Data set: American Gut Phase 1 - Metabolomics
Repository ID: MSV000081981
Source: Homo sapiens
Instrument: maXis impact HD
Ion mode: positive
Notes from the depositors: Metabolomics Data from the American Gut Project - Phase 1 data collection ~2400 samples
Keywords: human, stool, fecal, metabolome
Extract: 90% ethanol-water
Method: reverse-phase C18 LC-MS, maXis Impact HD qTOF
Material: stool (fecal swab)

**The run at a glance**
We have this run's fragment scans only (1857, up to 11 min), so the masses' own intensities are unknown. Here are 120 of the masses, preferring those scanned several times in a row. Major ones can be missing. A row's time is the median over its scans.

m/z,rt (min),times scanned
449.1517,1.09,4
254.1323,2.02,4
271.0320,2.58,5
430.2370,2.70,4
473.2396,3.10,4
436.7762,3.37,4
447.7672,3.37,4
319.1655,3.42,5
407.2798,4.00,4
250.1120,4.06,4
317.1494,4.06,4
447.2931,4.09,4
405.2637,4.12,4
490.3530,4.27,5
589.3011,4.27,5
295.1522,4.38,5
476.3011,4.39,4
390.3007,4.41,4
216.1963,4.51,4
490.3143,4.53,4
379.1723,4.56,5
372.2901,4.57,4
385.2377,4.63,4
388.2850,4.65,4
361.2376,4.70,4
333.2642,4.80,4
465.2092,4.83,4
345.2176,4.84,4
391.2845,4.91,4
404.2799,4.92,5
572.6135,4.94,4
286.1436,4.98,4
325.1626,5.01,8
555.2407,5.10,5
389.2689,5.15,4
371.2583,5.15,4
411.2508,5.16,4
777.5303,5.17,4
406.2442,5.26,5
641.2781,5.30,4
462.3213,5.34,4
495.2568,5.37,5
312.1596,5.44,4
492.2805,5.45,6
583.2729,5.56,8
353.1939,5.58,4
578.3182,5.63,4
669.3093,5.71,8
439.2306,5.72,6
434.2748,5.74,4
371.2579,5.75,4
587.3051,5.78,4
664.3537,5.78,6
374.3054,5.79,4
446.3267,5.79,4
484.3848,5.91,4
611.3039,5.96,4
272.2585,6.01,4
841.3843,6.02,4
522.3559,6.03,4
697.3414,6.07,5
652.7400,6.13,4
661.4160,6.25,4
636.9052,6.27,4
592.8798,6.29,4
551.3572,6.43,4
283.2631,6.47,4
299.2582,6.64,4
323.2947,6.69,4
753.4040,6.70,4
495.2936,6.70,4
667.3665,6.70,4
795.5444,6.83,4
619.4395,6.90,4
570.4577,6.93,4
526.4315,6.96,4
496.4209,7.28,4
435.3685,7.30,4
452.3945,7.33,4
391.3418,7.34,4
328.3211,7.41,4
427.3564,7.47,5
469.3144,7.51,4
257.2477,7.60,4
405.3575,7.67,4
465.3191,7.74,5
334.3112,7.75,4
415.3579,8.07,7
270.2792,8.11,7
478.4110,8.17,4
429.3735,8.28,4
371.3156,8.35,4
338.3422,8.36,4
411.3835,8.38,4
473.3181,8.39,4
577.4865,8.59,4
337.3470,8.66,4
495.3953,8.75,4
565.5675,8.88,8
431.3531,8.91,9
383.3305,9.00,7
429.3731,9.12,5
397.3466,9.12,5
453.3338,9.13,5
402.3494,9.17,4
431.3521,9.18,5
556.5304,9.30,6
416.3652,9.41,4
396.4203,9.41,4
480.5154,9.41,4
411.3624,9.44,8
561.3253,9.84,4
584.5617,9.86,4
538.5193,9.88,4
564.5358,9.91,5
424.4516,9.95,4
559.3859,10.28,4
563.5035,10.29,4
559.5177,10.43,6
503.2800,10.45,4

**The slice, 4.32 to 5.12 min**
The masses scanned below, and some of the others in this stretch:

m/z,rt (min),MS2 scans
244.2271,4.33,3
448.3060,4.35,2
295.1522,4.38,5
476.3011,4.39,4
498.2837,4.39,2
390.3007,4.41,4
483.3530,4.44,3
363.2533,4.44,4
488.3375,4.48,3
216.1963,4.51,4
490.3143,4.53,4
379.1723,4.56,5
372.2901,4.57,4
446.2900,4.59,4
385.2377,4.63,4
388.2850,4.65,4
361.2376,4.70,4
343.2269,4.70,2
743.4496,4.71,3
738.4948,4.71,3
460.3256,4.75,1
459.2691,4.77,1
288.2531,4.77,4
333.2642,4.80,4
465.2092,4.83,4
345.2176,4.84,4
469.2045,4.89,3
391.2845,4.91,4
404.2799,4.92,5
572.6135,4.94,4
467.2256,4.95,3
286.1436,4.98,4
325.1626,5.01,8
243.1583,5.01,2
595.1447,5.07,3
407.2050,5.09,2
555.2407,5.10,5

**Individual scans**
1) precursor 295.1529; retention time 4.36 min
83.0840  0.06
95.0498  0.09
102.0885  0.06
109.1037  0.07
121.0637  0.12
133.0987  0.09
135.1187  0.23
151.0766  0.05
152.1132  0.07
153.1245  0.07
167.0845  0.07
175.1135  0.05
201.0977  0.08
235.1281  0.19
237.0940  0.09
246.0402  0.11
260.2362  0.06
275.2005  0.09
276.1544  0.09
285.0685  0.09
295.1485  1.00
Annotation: Losses from the precursor: C6H10O5 to 133.0987. By mass alone: 95.0498 C6H7O+.

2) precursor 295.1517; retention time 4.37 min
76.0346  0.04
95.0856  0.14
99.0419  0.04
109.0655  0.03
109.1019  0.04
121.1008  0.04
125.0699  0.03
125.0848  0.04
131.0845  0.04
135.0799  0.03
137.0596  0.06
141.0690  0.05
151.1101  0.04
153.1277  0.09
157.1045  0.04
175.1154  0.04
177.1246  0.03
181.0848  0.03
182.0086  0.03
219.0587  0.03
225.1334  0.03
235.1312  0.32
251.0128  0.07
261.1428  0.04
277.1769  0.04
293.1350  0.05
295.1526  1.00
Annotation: C14H24NaO5+; most likely C14H24O5 as [M+Na]+. No structure assigned.
Annotated peaks:
m/z 95.0856 C7H11+
m/z 99.0419 C3H8NaO2+ loss of C11H16O3
m/z 109.0655 C7H9O+ loss of C7H15NaO4
m/z 109.1019 C8H13+ loss of C6H11NaO5
m/z 121.1008 C9H13+ loss of C5H11NaO5
m/z 131.0845 C10H11+
m/z 135.0799 C9H11O+
m/z 137.0596 C8H9O2+
m/z 141.0690 C11H9+
m/z 153.1277 C10H17O+ loss of C4H7NaO4
m/z 177.1246 C10H18NaO+ loss of C4H6O4
m/z 181.0848 C10H13O3+
m/z 235.1312 C12H20NaO3+ loss of C2H4O2
m/z 295.1526 C14H24NaO5+ precursor

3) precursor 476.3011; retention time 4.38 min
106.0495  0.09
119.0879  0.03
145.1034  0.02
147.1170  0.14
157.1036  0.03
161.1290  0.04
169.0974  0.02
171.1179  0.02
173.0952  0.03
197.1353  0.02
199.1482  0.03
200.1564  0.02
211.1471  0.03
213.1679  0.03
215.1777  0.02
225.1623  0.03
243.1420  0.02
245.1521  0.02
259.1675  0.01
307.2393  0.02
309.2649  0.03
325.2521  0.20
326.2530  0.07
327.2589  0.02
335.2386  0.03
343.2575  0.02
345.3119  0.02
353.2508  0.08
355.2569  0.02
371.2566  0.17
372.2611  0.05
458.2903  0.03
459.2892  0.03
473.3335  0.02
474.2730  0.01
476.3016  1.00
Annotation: C27H42NO6+; most likely C27H41NO6 as [M+H]+. No structure assigned. Likely class: Steroids and steroid derivatives.
Annotated peaks:
m/z 106.0495 C3H8NO3+
m/z 147.1170 C11H15+
m/z 173.0952 C12H13O+
m/z 199.1482 C15H19+
m/z 200.1564 C15H20+•
m/z 211.1471 C16H19+
m/z 215.1777 C16H23+
m/z 225.1623 C17H21+
m/z 245.1521 C16H21O2+
m/z 259.1675 C17H23O2+
m/z 325.2521 C23H33O+ loss of C4H9NO5
m/z 371.2566 C24H35O3+ loss of C3H7NO3
m/z 458.2903 C27H40NO5+ loss of H2O
m/z 476.3016 C27H42NO6+ precursor

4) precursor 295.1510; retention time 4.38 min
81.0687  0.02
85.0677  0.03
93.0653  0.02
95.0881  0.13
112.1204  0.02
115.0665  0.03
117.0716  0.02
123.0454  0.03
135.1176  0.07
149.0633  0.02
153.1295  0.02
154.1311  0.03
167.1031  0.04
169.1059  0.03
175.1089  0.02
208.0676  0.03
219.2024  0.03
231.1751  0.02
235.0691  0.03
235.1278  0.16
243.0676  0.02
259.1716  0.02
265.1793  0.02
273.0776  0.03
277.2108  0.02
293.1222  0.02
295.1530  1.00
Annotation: Tentative composition C14H24NaO5+. A better scan would help confirm this.

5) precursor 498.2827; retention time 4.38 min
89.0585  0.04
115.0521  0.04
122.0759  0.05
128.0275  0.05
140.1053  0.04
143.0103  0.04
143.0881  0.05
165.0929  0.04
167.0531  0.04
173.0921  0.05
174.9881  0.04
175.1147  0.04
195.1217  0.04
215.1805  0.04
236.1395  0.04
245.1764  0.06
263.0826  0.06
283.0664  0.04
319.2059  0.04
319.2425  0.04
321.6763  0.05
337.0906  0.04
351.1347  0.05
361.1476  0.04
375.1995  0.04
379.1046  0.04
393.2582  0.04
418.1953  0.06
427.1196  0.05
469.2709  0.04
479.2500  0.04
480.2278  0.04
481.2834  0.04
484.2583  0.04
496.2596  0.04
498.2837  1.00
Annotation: Appears at about the same time as scan 3, and together they fit one molecule, C27H41NO6, as [M+H]+ there and [M+Na]+ here. So this ion is probably C27H41NNaO6+.

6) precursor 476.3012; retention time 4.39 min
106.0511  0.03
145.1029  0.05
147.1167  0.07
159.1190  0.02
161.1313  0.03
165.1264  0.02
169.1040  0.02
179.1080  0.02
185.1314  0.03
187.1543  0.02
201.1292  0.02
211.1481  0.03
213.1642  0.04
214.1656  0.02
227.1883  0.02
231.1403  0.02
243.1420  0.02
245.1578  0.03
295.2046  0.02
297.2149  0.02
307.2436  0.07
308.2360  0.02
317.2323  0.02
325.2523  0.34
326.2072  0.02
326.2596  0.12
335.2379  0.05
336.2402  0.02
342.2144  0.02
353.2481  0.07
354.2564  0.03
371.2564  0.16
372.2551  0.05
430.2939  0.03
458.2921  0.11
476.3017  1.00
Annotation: Tentative composition C27H42NO6+.
Annotated peaks:
m/z 147.1167 C11H15+
m/z 161.1313 C12H17+
m/z 165.1264 C11H17O+
m/z 185.1314 C14H17+
m/z 211.1481 C16H19+
m/z 213.1642 C16H21+
m/z 295.2046 C21H27O+ loss of C6H15NO5
m/z 308.2360 C22H30N+ loss of C5H12O6
m/z 317.2323 C17H33O5+ loss of C10H9NO
m/z 325.2523 C23H33O+ loss of C4H9NO5
m/z 326.2596 C23H34O+•
m/z 335.2379 C24H31O+
m/z 353.2481 C24H33O2+ loss of C3H9NO4
m/z 371.2564 C24H35O3+ loss of C3H7NO3
m/z 430.2939 C26H40NO4+ loss of CH2O2
m/z 458.2921 C27H40NO5+ loss of H2O
m/z 476.3017 C27H42NO6+ precursor

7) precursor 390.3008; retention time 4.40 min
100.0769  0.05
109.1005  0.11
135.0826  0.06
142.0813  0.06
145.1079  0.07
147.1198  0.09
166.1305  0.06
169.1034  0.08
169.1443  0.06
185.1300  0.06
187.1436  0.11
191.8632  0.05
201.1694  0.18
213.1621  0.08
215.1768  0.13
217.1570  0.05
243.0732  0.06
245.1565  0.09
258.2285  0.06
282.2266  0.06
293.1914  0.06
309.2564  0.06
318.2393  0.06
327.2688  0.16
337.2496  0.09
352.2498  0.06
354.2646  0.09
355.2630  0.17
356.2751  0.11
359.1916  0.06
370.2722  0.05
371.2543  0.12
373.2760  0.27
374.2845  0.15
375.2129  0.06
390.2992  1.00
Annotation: Composition C24H40NO3+; not identified further.

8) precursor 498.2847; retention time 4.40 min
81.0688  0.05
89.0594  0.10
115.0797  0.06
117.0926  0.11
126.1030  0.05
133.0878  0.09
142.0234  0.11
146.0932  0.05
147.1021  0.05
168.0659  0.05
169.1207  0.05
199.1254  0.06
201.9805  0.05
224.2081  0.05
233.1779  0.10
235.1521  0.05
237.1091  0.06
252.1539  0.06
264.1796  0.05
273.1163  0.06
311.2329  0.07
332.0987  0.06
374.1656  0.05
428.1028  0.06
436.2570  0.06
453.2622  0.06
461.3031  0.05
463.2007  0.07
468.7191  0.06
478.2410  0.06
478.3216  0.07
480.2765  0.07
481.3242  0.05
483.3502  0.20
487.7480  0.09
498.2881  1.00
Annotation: Elutes with scan 3, and the two masses fit one molecule, C27H41NO6, as [M+H]+ there and [M+Na]+ here. Without that clue: Losses from the precursor: CH3NO to 453.2622. By mass alone: 168.0659 C8H10NO3+, 147.1021 C7H15O3+, 89.0594 C4H9O2+. Commonly read as 89.0594 (polyethylene glycol unit), though other structures fit.

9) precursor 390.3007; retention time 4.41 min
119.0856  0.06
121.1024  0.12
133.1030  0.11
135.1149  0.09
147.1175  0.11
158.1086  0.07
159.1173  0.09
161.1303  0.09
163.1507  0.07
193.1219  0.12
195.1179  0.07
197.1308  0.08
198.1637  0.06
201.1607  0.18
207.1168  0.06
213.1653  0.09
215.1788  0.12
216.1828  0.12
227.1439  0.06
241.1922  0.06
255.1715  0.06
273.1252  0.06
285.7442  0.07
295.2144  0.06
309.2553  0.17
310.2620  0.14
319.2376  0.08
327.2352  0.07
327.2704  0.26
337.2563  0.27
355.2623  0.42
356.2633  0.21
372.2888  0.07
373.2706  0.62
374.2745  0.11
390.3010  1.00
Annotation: Composition C24H40NO3+; not identified further.

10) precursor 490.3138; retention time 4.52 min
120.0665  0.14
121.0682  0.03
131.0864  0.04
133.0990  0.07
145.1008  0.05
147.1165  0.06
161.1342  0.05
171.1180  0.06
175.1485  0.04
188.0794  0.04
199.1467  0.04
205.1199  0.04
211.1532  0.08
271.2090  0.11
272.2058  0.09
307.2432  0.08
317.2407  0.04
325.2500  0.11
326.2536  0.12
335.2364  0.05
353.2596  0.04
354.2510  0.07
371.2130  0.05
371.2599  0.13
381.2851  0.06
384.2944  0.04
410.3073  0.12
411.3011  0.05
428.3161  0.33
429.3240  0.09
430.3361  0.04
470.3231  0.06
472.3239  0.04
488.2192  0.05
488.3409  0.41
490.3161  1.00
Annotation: Tentative composition C28H44NO6+. A better scan would help confirm this.

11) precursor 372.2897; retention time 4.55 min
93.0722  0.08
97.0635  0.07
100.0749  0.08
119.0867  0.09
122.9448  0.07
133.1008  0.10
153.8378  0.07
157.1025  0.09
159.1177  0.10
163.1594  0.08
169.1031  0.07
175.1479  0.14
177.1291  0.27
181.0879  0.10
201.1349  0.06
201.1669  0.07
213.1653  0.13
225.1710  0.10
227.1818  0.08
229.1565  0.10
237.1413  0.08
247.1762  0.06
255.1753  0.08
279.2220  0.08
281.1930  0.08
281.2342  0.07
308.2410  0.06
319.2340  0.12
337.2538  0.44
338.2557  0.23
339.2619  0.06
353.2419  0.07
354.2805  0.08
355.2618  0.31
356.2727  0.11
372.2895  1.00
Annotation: Composition C24H38NO2+; not identified further.

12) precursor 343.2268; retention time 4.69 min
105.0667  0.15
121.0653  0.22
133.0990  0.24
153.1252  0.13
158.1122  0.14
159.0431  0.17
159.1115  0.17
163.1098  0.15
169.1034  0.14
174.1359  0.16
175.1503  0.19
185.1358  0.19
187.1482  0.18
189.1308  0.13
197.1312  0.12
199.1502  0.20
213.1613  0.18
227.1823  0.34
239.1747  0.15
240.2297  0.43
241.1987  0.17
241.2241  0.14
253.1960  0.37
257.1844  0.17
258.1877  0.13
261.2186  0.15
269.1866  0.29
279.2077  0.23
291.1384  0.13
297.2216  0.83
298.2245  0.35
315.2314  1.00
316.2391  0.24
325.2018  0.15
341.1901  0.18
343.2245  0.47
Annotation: Composition C22H31O3+; not identified further. Some main peaks are unassigned, so the spectrum may be mixed.

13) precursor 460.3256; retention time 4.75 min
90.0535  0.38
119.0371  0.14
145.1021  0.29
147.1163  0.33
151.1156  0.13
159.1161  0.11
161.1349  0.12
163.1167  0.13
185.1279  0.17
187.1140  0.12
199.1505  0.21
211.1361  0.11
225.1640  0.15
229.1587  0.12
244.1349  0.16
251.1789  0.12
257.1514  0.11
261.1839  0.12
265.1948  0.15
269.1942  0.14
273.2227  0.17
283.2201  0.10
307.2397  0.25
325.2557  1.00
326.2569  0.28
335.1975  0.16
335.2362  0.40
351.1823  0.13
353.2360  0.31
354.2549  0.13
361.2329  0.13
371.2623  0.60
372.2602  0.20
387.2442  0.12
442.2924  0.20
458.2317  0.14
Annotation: By mass alone: 159.1161 C12H15+, 147.1163 C11H15+.

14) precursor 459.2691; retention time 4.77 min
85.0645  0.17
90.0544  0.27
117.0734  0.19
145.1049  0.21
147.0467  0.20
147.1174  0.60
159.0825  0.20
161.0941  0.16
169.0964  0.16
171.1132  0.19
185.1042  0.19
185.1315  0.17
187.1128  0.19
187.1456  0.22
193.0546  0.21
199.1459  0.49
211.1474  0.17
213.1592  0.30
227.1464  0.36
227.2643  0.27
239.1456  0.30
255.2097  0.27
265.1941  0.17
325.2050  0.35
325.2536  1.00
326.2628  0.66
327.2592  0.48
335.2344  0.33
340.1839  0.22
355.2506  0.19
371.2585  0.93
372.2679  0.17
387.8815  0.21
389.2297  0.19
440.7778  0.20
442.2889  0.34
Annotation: By mass alone: 147.1174 C11H15+, 90.0544 C3H8NO2+.

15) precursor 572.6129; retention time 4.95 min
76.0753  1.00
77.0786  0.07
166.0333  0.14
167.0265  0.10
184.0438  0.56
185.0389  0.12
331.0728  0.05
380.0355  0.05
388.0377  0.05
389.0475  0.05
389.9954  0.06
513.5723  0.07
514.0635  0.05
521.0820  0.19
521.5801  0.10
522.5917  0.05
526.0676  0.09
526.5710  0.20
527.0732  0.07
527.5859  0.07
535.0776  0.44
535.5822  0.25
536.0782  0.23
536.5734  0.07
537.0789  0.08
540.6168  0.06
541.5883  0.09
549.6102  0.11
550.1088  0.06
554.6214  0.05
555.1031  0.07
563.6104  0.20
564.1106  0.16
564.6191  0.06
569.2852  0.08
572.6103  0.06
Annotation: Losses from the precursor: C2H6O to 526.5710. By mass alone: 76.0753 C3H10NO+.

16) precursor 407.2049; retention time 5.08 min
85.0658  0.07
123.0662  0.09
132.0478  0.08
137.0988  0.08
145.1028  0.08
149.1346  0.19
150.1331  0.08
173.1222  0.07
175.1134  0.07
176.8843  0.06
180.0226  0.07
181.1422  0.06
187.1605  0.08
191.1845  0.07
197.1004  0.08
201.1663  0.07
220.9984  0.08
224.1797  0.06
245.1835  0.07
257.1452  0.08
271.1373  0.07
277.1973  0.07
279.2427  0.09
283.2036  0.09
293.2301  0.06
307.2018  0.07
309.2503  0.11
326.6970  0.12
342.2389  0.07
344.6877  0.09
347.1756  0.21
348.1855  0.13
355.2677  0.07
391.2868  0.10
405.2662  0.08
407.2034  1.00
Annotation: Tentative composition C20H32NaO7+. A better scan would help confirm this.

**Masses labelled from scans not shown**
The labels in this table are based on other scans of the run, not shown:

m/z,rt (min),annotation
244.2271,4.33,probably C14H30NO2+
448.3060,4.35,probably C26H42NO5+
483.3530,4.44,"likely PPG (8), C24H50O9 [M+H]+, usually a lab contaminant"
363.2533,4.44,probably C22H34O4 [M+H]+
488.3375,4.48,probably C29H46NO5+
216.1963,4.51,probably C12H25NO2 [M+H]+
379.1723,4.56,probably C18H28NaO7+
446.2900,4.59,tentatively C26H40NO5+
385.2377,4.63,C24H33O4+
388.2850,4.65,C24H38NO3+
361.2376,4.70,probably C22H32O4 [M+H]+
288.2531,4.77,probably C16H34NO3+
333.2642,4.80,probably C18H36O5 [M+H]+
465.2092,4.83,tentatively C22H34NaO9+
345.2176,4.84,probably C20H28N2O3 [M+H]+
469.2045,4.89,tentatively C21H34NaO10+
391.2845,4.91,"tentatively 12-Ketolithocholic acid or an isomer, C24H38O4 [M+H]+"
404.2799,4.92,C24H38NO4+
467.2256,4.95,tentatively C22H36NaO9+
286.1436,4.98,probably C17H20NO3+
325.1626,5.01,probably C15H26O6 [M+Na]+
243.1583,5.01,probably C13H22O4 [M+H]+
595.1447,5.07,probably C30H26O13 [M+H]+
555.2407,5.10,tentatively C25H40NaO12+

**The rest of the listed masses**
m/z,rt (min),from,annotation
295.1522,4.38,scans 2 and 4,probably C14H24O5 [M+Na]+
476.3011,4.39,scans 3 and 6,probably C27H41NO6 [M+H]+
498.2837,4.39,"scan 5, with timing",probably [M+Na]+ of the molecule that gives 476.3011 (C27H41NO6)
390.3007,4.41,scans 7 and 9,probably C24H40NO3+
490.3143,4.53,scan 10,tentatively C28H44NO6+
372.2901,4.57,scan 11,probably C24H38NO2+
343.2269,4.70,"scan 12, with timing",probably [M+H-H2O]+ of the molecule that gives 361.2376 (C22H32O4)
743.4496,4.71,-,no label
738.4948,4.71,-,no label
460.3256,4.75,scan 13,no label
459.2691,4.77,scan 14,no label
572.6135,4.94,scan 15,no label
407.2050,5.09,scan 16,tentatively C20H32NaO7+

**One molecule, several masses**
- At 4.39 min, 2 masses probably come from one molecule, C27H41NO6: 476.3011 [M+H]+ and 498.2837 [M+Na]+.
- At 4.70 min, 2 masses probably come from one molecule, C22H32O4: 361.2376 [M+H]+ and 343.2269 [M+H-H2O]+.